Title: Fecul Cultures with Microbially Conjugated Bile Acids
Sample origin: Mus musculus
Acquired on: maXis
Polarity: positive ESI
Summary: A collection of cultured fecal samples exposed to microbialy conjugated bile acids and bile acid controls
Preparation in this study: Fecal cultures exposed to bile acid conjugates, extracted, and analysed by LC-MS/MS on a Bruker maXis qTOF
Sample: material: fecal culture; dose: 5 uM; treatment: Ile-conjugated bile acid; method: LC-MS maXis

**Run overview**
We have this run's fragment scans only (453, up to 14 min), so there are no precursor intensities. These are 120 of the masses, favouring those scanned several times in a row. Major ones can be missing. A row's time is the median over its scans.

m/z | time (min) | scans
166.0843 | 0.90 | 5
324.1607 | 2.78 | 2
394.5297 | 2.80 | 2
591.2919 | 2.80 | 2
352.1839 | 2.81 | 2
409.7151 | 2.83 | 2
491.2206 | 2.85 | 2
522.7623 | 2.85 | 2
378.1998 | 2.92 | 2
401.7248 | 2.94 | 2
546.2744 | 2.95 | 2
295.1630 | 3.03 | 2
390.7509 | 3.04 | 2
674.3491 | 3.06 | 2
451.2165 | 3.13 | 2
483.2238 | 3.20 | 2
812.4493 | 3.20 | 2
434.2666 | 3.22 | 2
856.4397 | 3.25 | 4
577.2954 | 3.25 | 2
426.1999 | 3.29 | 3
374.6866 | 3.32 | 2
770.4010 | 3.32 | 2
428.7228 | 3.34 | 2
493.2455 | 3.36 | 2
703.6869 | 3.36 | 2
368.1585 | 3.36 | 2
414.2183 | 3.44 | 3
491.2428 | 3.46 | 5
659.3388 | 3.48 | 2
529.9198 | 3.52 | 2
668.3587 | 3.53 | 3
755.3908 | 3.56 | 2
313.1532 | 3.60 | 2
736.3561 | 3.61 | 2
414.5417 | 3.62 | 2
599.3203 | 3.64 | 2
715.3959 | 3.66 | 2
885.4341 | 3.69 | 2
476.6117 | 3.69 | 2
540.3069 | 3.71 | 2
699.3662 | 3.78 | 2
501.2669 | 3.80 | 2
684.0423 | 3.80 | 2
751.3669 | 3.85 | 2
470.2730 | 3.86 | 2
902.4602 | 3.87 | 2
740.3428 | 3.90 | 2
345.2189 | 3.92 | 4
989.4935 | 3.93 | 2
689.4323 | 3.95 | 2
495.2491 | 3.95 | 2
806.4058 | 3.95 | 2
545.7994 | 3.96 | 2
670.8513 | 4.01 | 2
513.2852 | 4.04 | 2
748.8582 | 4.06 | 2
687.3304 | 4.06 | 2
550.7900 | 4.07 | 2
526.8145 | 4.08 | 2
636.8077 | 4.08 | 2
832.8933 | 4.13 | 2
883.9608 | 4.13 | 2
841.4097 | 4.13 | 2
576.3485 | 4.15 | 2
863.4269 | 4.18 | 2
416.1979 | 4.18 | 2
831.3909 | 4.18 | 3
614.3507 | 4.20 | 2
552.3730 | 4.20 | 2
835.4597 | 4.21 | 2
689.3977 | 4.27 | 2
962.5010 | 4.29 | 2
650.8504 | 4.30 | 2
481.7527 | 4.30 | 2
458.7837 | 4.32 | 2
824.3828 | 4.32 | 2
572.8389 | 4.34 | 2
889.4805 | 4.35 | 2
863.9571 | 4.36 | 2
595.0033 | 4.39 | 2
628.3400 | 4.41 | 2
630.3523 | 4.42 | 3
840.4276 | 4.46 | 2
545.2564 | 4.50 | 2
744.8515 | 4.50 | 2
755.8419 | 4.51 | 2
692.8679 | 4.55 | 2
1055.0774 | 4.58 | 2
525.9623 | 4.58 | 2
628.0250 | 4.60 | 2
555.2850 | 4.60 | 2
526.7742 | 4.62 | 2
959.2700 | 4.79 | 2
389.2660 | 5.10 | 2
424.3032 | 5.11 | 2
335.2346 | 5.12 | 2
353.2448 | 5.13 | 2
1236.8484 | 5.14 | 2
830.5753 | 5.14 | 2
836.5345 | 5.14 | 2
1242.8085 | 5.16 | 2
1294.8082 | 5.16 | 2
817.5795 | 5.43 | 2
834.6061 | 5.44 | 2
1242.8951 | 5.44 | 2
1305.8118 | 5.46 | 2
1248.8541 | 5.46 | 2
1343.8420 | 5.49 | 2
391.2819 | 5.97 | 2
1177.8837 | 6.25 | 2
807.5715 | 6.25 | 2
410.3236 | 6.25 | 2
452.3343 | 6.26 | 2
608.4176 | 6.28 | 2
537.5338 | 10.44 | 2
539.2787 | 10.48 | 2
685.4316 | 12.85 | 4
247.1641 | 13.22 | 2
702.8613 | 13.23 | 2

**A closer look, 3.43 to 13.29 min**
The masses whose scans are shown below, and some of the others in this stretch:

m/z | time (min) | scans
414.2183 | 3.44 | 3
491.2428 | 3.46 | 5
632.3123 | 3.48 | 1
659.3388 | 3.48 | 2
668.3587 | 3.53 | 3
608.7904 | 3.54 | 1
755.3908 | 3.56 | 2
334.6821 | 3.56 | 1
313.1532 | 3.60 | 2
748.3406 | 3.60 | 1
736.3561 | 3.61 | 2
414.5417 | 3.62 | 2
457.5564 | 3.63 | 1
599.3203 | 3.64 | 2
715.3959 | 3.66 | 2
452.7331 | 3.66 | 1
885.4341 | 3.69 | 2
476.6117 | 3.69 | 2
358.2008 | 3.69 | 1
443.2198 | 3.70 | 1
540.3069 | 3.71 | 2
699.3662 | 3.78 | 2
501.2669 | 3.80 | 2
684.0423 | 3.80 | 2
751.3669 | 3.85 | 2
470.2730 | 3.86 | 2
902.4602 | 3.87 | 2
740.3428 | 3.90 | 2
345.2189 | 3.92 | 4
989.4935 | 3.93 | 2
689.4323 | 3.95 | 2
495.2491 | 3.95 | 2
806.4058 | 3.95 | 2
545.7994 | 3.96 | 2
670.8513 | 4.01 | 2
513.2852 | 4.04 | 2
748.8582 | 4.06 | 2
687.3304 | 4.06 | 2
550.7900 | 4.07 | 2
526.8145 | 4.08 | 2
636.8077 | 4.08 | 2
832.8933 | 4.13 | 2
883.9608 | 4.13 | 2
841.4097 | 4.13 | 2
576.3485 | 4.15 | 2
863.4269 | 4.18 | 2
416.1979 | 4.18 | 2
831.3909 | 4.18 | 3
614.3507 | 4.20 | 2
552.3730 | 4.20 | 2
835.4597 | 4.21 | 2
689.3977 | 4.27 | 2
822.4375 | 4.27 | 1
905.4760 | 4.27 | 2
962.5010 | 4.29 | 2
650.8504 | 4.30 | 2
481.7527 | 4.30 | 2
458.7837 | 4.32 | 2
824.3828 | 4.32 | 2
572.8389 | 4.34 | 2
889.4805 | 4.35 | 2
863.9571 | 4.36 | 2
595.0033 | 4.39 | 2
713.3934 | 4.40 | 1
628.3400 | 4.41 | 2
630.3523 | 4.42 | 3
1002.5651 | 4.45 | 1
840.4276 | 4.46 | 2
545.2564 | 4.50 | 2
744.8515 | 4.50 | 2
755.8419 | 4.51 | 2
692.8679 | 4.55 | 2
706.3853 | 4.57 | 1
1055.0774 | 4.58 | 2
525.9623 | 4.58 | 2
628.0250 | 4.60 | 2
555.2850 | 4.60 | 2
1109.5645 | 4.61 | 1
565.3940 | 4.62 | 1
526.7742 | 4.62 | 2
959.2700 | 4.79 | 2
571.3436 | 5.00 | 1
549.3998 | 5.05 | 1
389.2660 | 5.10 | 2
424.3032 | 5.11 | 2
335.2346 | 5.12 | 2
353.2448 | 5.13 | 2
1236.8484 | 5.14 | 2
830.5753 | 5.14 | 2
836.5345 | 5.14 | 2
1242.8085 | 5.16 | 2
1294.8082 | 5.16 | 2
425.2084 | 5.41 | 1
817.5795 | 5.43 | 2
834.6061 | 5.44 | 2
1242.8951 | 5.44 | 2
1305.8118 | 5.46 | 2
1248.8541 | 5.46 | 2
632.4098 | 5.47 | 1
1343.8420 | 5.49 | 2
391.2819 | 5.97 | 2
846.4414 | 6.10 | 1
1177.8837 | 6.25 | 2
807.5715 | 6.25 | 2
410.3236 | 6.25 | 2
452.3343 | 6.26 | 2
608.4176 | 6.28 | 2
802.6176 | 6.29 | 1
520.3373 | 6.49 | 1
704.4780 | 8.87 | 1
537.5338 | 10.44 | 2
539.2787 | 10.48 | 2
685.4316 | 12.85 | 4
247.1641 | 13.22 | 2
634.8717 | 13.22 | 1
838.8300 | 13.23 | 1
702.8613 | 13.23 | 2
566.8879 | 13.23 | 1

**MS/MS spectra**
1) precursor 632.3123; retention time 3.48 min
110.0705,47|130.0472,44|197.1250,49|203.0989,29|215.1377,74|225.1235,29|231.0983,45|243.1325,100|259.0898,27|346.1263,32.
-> C27H46N5O12+; most likely C27H45N5O12 as [M+H]+. No structure assigned. A better scan would help confirm this. Confidence 0.90.
Peak assignments:
- 110.0705 C5H8N3+
- 215.1377 C10H19N2O3+
- 231.0983 C14H15O3+
- 243.1325 C11H19N2O4+
- 259.0898 C10H15N2O6+

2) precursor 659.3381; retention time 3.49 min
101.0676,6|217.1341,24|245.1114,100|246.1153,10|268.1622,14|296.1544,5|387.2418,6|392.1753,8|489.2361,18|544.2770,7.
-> [M+H]+ of C32H46N6O9; probably CC(NC(=O)C(N)C(C)C)C(=O)N1CCCC1C(=O)NC(Cc1ccccc1)C(=O)N1CCCC1C(=O)NC(CCC(=O)O)C(=O)O or a near isomer. Confidence 0.74.
Peak assignments:
- 268.1622 C13H22N3O3+
- 296.1544 C9H22N5O6+
- 489.2361 C29H33N2O5+

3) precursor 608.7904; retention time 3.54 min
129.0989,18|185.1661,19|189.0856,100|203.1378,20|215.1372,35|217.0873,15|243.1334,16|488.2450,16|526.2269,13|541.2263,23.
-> No annotation.

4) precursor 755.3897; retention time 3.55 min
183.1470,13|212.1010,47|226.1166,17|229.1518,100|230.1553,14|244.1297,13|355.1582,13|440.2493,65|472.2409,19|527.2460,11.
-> C33H55N8O12+; most likely C33H54N8O12 as [M+H]+. No structure assigned. A better scan would help confirm this. Confidence 0.82.
Peak assignments:
- 183.1470 C10H19N2O+
- 212.1010 C9H14N3O3+
- 226.1166 C10H16N3O3+

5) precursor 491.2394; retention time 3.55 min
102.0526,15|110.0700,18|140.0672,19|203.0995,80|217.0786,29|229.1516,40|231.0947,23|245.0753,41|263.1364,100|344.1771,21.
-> Fragments with one fitting formula: 102.0526 C4H8NO2+.

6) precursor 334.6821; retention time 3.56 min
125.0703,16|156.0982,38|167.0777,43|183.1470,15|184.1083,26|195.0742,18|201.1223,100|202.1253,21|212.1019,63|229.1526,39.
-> No annotation.

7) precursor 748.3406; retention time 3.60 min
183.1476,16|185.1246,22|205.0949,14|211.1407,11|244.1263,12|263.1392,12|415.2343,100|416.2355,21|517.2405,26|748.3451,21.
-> Unknown.

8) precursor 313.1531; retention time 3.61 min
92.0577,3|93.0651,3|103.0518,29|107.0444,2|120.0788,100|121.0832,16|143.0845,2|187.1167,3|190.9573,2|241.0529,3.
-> [M+H]+ of C18H20N2O3; probably Phe-Phe, NC(Cc1ccccc1)C(=O)NC(Cc1ccccc1)C(=O)O or a near isomer. Confidence 0.88.
Peak assignments:
- 103.0518 C8H7+
- 120.0788 C8H10N+

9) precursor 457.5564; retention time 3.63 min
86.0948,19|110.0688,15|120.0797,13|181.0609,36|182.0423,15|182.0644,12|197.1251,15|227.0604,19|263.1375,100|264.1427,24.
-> Fragments with one fitting formula: 120.0797 C8H10N+, 86.0948 C5H12N+. Commonly read as 86.0948 (leucine or isoleucine immonium), though other structures fit.

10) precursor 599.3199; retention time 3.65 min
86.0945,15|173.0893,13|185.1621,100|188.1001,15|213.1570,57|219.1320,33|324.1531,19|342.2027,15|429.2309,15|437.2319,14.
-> Fragments with one fitting formula: 86.0945 C5H12N+. Commonly read as 86.0945 (leucine or isoleucine immonium), though other structures fit.

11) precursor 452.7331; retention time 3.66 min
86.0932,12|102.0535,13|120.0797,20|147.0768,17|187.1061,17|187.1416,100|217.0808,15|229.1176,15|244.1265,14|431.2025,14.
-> Fragments with one fitting formula: 120.0797 C8H10N+, 102.0535 C4H8NO2+. Commonly read as 120.0797 (phenylalanine immonium), though other structures fit.

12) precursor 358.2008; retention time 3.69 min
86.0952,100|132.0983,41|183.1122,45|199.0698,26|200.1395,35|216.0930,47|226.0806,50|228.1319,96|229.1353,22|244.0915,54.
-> Fragments with one fitting formula: 86.0952 C5H12N+. Commonly read as 86.0952 (leucine or isoleucine immonium), though other structures fit.

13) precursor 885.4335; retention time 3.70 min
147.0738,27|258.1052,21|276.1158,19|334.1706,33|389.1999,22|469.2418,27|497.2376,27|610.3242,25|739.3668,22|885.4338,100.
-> Ion formula probably C42H61N8O13+. Another ion of the same compound would help confirm this. Confidence 0.71.

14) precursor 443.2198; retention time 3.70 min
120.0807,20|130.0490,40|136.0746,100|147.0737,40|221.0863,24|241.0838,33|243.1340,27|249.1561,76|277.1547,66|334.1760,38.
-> Fragments with one fitting formula: 147.0737 C5H11N2O3+, 130.0490 C5H8NO3+.

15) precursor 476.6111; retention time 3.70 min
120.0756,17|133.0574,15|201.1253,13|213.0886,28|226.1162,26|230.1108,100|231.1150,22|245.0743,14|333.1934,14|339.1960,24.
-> Unassigned.

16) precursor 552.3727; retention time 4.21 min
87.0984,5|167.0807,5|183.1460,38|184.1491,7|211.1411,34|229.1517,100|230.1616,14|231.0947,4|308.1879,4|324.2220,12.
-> C28H50N5O6+; most likely C28H49N5O6 as [M+H]+. No structure assigned. Confidence 0.77.
Peak assignments:
- 167.0807 C8H11N2O2+
- 211.1411 C11H19N2O2+
- 229.1517 C11H21N2O3+
- 230.1616 C14H20N3+
- 231.0947 C9H15N2O5+
- 308.1879 C11H26N5O5+
- 324.2220 C12H30N5O5+
Chance of each structure for C28H49N5O6 [M+H]+:
- CC(C)CC(N)C(=O)N1CCCC1C(=O)NC(CC(C)C)C(=O)N1CCCC1C(=O)NC(CC(C)C)C(=O)O: 15%
- CCC(C)C(N)C(=O)N1CCCC1C(=O)NC(C(=O)N1CCCC1C(=O)NC(C(=O)O)C(C)CC)C(C)CC (in silico): 3%
- none of these: 82%

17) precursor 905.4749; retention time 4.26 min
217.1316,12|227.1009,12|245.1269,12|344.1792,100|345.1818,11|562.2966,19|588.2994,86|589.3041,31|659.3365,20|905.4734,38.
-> Tentatively CC(NC(=O)C(NC(=O)C(N)Cc1ccccc1)C(C)C)C(=O)N1CCCC1C(=O)NC(Cc1ccccc1)C(=O)N1CCCC1C(=O)NC(CCC(=O)O)C(=O)NC(C(=O)O)C(C)C or a related isomer (C46H64N8O11, [M+H]+). Confidence 0.65.
Peak assignments:
- 217.1316 C13H17N2O+
- 245.1269 C14H17N2O2+
- 905.4734 precursor

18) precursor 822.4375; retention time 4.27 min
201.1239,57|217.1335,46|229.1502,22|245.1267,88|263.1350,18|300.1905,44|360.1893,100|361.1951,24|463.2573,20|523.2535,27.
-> C42H60N7O10+; most likely C42H59N7O10 as [M+H]+. No structure assigned. Confidence 0.86.
Peak assignments:
- 217.1335 C13H17N2O+
- 245.1267 C14H17N2O2+
Chance of each structure for C42H59N7O10 [M+H]+:
- CC(C)CC(NC(=O)C(N)CO)C(=O)NC(C(=O)NC(Cc1ccc(O)cc1)C(=O)N1CCCC1C(=O)NC(Cc1ccccc1)C(=O)N1CCCC1C(=O)O)C(C)C (in silico): 11%
- CCC(C)C(NC(=O)C(N)CO)C(=O)NC(C(=O)NC(Cc1ccc(O)cc1)C(=O)N1CCCC1C(=O)NC(Cc1ccccc1)C(=O)N1CCCC1C(=O)O)C(C)C (in silico): 4%
- none of these: 85%

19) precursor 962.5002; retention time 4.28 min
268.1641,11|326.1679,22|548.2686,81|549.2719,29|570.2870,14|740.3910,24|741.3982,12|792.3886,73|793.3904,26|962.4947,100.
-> C48H68N9O12+; most likely C48H67N9O12 as [M+H]+. No structure assigned. Confidence 0.84.
Peak assignments:
- 268.1641 C13H22N3O3+
- 962.4947 precursor
Chance of each structure for C48H67N9O12 [M+H]+:
- CC(NC(=O)C(N)C(C)C)C(=O)N1CCCC1C(=O)NC(Cc1ccccc1)C(=O)N1CCCC1C(=O)NC(CCC(=O)O)C(=O)NC(C(=O)NC(Cc1ccccc1)C(=O)NCC(=O)O)C(C)C (in silico): 14%
- none of these: 86%

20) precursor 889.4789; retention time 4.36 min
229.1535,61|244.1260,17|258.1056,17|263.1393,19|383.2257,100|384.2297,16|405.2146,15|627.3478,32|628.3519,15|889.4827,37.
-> Ion formula probably C46H65N8O10+. Confidence 0.52.
Peak assignments:
- 229.1535 C11H21N2O3+
- 889.4827 precursor
Chance of each structure for C46H64N8O10 [M+H]+:
- CCC(C)C(NC(=O)C1CCCN1C(=O)CNC(=O)C1CCCN1C(=O)C(Cc1ccccc1)NC(=O)C1CCCN1C(=O)C(Cc1ccc(O)cc1)NC(=O)C(N)C(C)C)C(=O)O: 15%
- none of these: 85%

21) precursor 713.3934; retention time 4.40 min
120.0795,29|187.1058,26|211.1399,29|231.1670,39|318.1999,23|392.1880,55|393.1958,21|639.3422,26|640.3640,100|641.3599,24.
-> Unknown.

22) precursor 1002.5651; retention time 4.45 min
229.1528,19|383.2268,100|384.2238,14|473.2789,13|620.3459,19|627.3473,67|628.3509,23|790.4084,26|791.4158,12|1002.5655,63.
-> C52H76N9O11+; most likely C52H75N9O11 as [M+H]+. No structure assigned. Confidence 0.85.
Peak assignments:
- 229.1528 C11H21N2O3+
- 1002.5655 precursor

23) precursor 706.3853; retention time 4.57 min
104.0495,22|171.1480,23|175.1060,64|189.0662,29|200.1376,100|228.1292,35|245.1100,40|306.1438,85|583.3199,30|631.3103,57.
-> Fragments with one fitting formula: 104.0495 C7H6N+.

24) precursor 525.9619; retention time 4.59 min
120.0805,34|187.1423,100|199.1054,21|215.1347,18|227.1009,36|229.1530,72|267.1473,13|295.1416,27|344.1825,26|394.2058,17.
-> Fragments with one fitting formula: 120.0805 C8H10N+. Commonly read as 120.0805 (phenylalanine immonium), though other structures fit.

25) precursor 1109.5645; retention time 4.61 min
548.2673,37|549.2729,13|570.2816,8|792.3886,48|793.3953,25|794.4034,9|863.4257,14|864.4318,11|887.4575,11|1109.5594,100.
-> Ion formula probably C57H77N10O13+. Confidence 0.69.
Chance of each structure for C57H76N10O13 [M+H]+:
- CC(NC(=O)C(NC(=O)C(N)Cc1ccccc1)C(C)C)C(=O)N1CCCC1C(=O)NC(Cc1ccccc1)C(=O)N1CCCC1C(=O)NC(CCC(=O)O)C(=O)NC(C(=O)NC(Cc1ccccc1)C(=O)NCC(=O)O)C(C)C: 14%
- none of these: 86%

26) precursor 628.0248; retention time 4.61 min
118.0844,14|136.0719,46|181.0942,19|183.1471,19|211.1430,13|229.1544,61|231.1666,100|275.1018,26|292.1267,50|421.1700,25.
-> Fragments with one fitting formula: 118.0844 C5H12NO2+.

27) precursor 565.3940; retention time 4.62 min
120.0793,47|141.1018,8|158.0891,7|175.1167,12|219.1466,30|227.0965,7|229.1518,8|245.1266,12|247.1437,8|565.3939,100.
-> Candidate ion formulas, none certain: C30H53N4O6+, score 0.30.

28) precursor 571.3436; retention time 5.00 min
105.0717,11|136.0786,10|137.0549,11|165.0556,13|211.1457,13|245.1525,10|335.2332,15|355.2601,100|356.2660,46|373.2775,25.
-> Ion formula C30H51O10+; adduct and structure open. A better scan would help confirm this. Much of the strong signal is not assigned to this ion.

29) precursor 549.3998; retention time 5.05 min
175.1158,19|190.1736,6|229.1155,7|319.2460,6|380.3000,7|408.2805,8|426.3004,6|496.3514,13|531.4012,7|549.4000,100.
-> [M+H]+ of C30H52N4O5; probably Arg-UDCA, CC(CCC(=O)NC(CCCNC(=N)N)C(=O)O)C1CCC2C3C(O)CC4CC(O)CCC4(C)C3CCC12C or a near isomer. A better scan would help confirm this. Confidence 0.78.
Peak assignments:
- 175.1158 C6H15N4O2+
- 229.1155 C10H17N2O4+
- 408.2805 C22H38N3O4+
- 426.3004 C27H40NO3+
- 496.3514 C30H46N3O3+ (loss of 2 H2O + NH3)
- 549.4000 precursor
Chance of each structure for C30H52N4O5 [M+H]+:
- Arg-UDCA, CC(CCC(=O)NC(CCCNC(=N)N)C(=O)O)C1CCC2C3C(O)CC4CC(O)CCC4(C)C3CCC12C: 8%
- Arg-DCA, CC(CCC(=O)NC(CCCNC(=N)N)C(=O)O)C1CCC2C3CCC4CC(O)CCC4(C)C3CC(O)C12C: 4%
- none of these: 88%

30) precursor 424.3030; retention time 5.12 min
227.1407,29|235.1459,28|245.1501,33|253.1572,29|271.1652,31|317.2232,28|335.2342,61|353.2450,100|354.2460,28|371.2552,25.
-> Tentatively 7-Ketodeoxycholic acid, CC(CCC(=O)O)C1CCC2C3C(=O)CC4CC(O)CCC4(C)C3CC(O)C12C (C24H38O5, [M+NH4]+). Confidence 0.65. Class: Steroids and steroid derivatives.
Peak assignments:
- 227.1407 C16H19O+
- 335.2342 C24H31O+
- 353.2450 C24H33O2+
- 371.2552 C24H35O3+ (loss of 2 H2O + NH3)
Chance of each structure for C24H38O5 [M+NH4]+:
- 7-Ketodeoxycholic acid, CC(CCC(=O)O)C1CCC2C3C(=O)CC4CC(O)CCC4(C)C3CC(O)C12C: 65%
- none of these: 35%

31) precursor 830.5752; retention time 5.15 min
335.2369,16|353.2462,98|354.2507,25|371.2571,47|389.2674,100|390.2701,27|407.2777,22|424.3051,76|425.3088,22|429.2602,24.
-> Comes out with scan 30, and together they fit one molecule, C24H38O5, as [M+NH4]+ there and [2M+NH4]+ here. Without that clue: Likely 3-alpha-7-beta-12-keto, CC(CCC(=O)O)C1CCC2C3C(O)CC4CC(O)CCC4(C)C3CC(=O)C12C (C24H38O5, [2M+NH4]+). Another ion of the same compound would help confirm this. Confidence 0.70.
Peak assignments:
- 353.2462 C24H33O2+
- 389.2674 C24H37O4+
- 407.2777 C24H39O5+
- 424.3051 C24H42NO5+
- 429.2602 C26H37O5+

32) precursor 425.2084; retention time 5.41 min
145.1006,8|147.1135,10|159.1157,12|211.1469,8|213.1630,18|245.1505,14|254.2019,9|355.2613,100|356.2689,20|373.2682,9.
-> Fragments with one fitting formula: 159.1157 C12H15+, 145.1006 C11H13+.

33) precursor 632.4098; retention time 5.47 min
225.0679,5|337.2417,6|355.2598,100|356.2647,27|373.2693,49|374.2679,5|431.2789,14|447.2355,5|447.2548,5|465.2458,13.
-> Candidate ion formulas, none certain: C36H58NO8+, score 0.18.

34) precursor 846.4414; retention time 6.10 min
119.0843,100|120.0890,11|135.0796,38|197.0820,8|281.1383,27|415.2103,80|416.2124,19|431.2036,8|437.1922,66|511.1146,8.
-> Ion formula probably C48H64NO12+. Another ion of the same compound would help confirm this. Confidence 0.74.
Peak assignments:
- 119.0843 C9H11+
- 135.0796 C9H11O+
- 431.2036 C24H31O7+
- 437.1922 C26H29O6+
- 511.1146 C26H23O11+

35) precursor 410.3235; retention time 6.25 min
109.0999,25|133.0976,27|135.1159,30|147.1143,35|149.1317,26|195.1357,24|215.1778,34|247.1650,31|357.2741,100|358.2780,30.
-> [M+NH4]+ of C24H40O4; probably Deoxycholic acid, CC(CCC(=O)O)C1CCC2C3CCC4CC(O)CCC4(C)C3CC(O)C12C or a near isomer. Confidence 0.82.
Peak assignments:
- 109.0999 C8H13+
- 135.1159 C10H15+
- 147.1143 C11H15+
- 149.1317 C11H17+
- 195.1357 C12H19O2+
- 215.1778 C16H23+
- 357.2741 C24H37O2+ (loss of 2 H2O + NH3)
Chance of each structure for C24H40O4 [M+NH4]+:
- Deoxycholic acid, CC(CCC(=O)O)C1CCC2C3CCC4CC(O)CCC4(C)C3CC(O)C12C: 40%
- Hyodeoxycholic acid, CC(CCC(=O)O)C1CCC2C3CC(O)C4CC(O)CCC4(C)C3CCC12C: 8%
- ChenoDeoxyCholic acid, CC(CCC(=O)O)C1CCC2C3C(O)CC4CC(O)CCC4(C)C3CCC12C: 8%
- CC(CCC(=O)O)C1CCC2C3CCC4CC(O)CCC4(C)C3C(O)CC12C: 4%
- 11beta,12beta-Dihydroxy-5beta-cholan-24-oic Acid, CC(CCC(=O)O)C1CCC2C3CCC4CCCCC4(C)C3C(O)C(O)C12C: 4%
- none of these: 36%

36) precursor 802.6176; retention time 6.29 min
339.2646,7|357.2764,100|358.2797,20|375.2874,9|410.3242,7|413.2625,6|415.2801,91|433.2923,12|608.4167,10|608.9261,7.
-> Appears at about the same time as scan 35, and together they fit one molecule, C24H40O4, as [M+NH4]+ there and [2M+NH4]+ here. That would make the ion C48H84NO8+.
Peak assignments:
- 339.2646 C24H35O+
- 357.2764 C24H37O2+
- 375.2874 C24H39O3+
- 410.3242 C24H44NO4+
- 413.2625 C26H37O4+
- 415.2801 C26H39O4+
- 433.2923 C26H41O5+

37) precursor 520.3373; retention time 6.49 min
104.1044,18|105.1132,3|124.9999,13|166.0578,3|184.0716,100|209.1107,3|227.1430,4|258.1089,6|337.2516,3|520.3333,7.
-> C26H51NO7P+; most likely C26H50NO7P as [M+H]+. No structure assigned. Confidence 0.94.
Peak assignments:
- 124.9999 C2H6O4P+
- 184.0716 C5H15NO4P+
- 520.3333 precursor

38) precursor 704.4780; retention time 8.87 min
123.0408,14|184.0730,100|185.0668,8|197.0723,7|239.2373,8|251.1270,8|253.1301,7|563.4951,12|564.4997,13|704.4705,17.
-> A weak lead: PS 31:0, C37H72NO10P, [M+H-H2O]+. A better scan would help confirm this. Confidence 0.69.
Peak assignments:
- 251.1270 C14H19O4+

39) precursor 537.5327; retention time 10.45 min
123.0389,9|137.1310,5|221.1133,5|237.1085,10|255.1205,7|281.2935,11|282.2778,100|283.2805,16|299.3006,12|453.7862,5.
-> C34H69N2O2+; most likely C34H68N2O2 as [M+H]+. No structure assigned. A better scan would help confirm this. Confidence 0.71.
Peak assignments:
- 137.1310 C10H17+
- 281.2935 C18H37N2+
- 282.2778 C18H36NO+
- 299.3006 C18H39N2O+
Chance of each structure for C34H68N2O2 [M+H]+:
- N-[2-(hexadecanoylamino)ethyl]hexadecanamide, CCCCCCCCCCCCCCCC(=O)NCCNC(=O)CCCCCCCCCCCCCCC: 25%
- 2-hexyl-N-[2-(2-hexyldecanoylamino)ethyl]decanamide, CCCCCCCCC(CCCCCC)C(=O)NCCNC(=O)C(CCCCCC)CCCCCCCC: 3%
- none of these: 72%

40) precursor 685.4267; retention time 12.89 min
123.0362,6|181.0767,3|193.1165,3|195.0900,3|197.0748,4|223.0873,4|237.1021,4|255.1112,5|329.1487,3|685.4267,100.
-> Unknown.

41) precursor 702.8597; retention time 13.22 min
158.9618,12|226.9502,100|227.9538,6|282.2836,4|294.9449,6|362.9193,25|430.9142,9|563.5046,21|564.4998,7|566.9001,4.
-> Reads as salt cluster ion. A better scan would help confirm this. Confidence 0.77.

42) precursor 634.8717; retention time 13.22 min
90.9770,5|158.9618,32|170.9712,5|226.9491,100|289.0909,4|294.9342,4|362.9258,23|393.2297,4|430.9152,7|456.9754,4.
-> Reads as salt cluster ion. Confidence 0.80.

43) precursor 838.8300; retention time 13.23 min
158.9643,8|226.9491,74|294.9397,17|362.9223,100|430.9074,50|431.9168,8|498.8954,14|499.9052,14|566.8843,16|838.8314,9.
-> Reads as salt cluster ion (C12H8O20F6Na11+). Confidence 0.89.

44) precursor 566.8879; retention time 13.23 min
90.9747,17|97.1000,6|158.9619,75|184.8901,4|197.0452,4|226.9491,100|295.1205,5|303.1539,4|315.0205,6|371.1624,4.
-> Reads as salt cluster ion. Confidence 0.80.

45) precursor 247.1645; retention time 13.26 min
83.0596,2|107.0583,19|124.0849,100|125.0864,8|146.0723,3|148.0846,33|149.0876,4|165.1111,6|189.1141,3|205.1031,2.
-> Ion formula probably C12H19N6+. Confidence 0.74.
Peak assignments:
- 107.0583 C6H7N2+
- 124.0849 C6H10N3+
- 148.0846 C8H10N3+ (loss of C4H9N3)
- 165.1111 C8H13N4+ (loss of C4H6N2)

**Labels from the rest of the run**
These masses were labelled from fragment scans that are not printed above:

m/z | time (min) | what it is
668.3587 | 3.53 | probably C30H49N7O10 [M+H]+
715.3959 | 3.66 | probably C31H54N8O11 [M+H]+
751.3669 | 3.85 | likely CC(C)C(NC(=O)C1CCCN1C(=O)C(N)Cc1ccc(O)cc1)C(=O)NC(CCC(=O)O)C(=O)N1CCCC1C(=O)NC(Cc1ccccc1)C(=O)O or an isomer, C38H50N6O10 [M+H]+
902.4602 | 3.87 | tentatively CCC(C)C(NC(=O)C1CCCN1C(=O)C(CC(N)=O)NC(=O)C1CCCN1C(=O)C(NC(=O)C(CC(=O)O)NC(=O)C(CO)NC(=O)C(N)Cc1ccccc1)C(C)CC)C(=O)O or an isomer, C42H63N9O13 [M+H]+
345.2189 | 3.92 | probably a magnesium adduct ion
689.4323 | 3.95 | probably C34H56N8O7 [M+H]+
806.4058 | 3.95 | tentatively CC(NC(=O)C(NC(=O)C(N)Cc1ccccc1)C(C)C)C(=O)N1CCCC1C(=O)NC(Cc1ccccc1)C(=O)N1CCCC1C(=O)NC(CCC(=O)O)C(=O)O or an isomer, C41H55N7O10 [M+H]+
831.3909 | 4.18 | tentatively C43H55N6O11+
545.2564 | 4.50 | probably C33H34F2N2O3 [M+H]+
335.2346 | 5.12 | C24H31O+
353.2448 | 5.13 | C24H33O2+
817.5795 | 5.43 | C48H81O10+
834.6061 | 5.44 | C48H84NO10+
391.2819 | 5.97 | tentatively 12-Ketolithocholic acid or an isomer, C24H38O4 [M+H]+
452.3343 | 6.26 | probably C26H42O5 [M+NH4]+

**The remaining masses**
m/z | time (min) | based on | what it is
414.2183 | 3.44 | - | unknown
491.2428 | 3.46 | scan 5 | unknown
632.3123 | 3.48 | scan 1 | probably C27H45N5O12 [M+H]+
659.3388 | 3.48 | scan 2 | likely CC(NC(=O)C(N)C(C)C)C(=O)N1CCCC1C(=O)NC(Cc1ccccc1)C(=O)N1CCCC1C(=O)NC(CCC(=O)O)C(=O)O or an isomer, C32H46N6O9 [M+H]+
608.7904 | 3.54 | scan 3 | unknown
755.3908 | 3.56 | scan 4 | probably C33H54N8O12 [M+H]+
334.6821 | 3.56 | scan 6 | unknown
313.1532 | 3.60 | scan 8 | likely Phe-Phe or an isomer, C18H20N2O3 [M+H]+
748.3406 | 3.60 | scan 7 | unknown
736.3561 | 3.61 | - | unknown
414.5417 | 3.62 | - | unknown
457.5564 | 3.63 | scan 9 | unknown
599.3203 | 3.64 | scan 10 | unknown
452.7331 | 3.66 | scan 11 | unknown
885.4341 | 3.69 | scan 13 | tentatively C42H61N8O13+
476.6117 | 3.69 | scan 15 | unknown
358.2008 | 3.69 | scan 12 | unknown
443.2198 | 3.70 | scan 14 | unknown
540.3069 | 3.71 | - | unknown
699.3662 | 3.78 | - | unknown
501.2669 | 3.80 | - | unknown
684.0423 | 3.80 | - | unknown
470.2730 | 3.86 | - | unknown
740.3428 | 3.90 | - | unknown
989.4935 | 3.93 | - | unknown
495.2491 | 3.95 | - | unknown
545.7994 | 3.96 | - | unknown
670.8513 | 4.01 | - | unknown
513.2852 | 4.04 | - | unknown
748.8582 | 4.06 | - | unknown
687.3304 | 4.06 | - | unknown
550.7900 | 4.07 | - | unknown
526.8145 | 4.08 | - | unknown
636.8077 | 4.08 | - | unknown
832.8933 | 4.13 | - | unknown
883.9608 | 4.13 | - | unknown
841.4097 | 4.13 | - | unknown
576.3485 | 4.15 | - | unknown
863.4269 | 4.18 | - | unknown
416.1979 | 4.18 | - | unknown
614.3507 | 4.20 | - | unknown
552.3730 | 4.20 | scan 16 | probably C28H49N5O6 [M+H]+
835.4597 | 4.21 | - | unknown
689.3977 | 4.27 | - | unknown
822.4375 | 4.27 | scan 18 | probably C42H59N7O10 [M+H]+
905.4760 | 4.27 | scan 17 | tentatively CC(NC(=O)C(NC(=O)C(N)Cc1ccccc1)C(C)C)C(=O)N1CCCC1C(=O)NC(Cc1ccccc1)C(=O)N1CCCC1C(=O)NC(CCC(=O)O)C(=O)NC(C(=O)O)C(C)C or an isomer, C46H64N8O11 [M+H]+
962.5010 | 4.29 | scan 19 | probably C48H67N9O12 [M+H]+
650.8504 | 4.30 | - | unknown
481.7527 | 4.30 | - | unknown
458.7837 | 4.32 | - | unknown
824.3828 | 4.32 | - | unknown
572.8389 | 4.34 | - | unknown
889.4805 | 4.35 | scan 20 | tentatively C46H65N8O10+
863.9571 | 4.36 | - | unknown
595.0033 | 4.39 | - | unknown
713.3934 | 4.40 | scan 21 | unknown
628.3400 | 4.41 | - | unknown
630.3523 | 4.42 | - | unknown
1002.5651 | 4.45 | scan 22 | probably C52H75N9O11 [M+H]+
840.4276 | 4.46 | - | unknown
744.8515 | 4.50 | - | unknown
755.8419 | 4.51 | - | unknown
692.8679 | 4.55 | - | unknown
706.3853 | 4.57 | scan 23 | unknown
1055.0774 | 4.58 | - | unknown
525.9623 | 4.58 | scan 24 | unknown
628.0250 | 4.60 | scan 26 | unknown
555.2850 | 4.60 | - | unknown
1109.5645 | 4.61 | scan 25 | tentatively C57H77N10O13+
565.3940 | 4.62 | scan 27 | unknown
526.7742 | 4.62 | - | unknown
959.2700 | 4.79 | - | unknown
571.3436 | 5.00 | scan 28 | probably C30H51O10+ (the spectrum may be mixed)
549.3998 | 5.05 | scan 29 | likely Arg-UDCA or an isomer, C30H52N4O5 [M+H]+
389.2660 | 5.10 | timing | probably [M+H-H2O]+ of the molecule that gives 830.5753 (likely 3-alpha-7-beta-12-keto)
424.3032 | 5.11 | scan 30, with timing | tentatively 7-Ketodeoxycholic acid, C24H38O5 [M+NH4]+, though it may just be [M+NH4]+ of the molecule that gives 830.5753 (likely 3-alpha-7-beta-12-keto)
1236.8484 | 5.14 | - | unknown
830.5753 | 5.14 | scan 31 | likely 3-alpha-7-beta-12-keto, C24H38O5 [2M+NH4]+
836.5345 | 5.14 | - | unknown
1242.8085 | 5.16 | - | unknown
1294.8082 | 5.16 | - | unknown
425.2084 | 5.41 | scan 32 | unknown
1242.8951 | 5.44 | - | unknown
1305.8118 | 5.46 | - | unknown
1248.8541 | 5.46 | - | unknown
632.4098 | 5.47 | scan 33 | unknown
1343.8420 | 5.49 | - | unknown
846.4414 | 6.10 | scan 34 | tentatively C48H64NO12+
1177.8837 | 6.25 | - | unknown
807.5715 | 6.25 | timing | probably [2M+Na]+ of the molecule that gives 410.3236 (likely Deoxycholic acid or an isomer)
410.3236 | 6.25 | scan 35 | likely Deoxycholic acid or an isomer, C24H40O4 [M+NH4]+
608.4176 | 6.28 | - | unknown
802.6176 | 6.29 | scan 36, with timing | probably [2M+NH4]+ of the molecule that gives 410.3236 (likely Deoxycholic acid or an isomer)
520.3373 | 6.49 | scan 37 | probably C26H50NO7P [M+H]+
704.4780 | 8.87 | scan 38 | tentatively PS 31:0, C37H72NO10P [M+H-H2O]+
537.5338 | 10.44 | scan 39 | probably C34H68N2O2 [M+H]+
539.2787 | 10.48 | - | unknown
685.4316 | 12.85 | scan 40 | unknown
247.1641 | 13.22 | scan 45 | tentatively C12H19N6+
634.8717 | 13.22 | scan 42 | probably a salt cluster ion
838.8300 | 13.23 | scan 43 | probably a salt cluster ion
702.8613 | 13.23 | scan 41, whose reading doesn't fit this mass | unknown
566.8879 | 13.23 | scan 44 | probably a salt cluster ion

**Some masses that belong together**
- At 5.14 min, 2 masses probably come from one molecule, likely 3-alpha-7-beta-12-keto (C24H38O5): 830.5753 [2M+NH4]+ and 389.2660 [M+H-H2O]+.
- At 6.25 min, 3 masses probably come from one molecule, likely Deoxycholic acid or an isomer (C24H40O4): 410.3236 [M+NH4]+, 807.5715 [2M+Na]+ and 802.6176 [2M+NH4]+.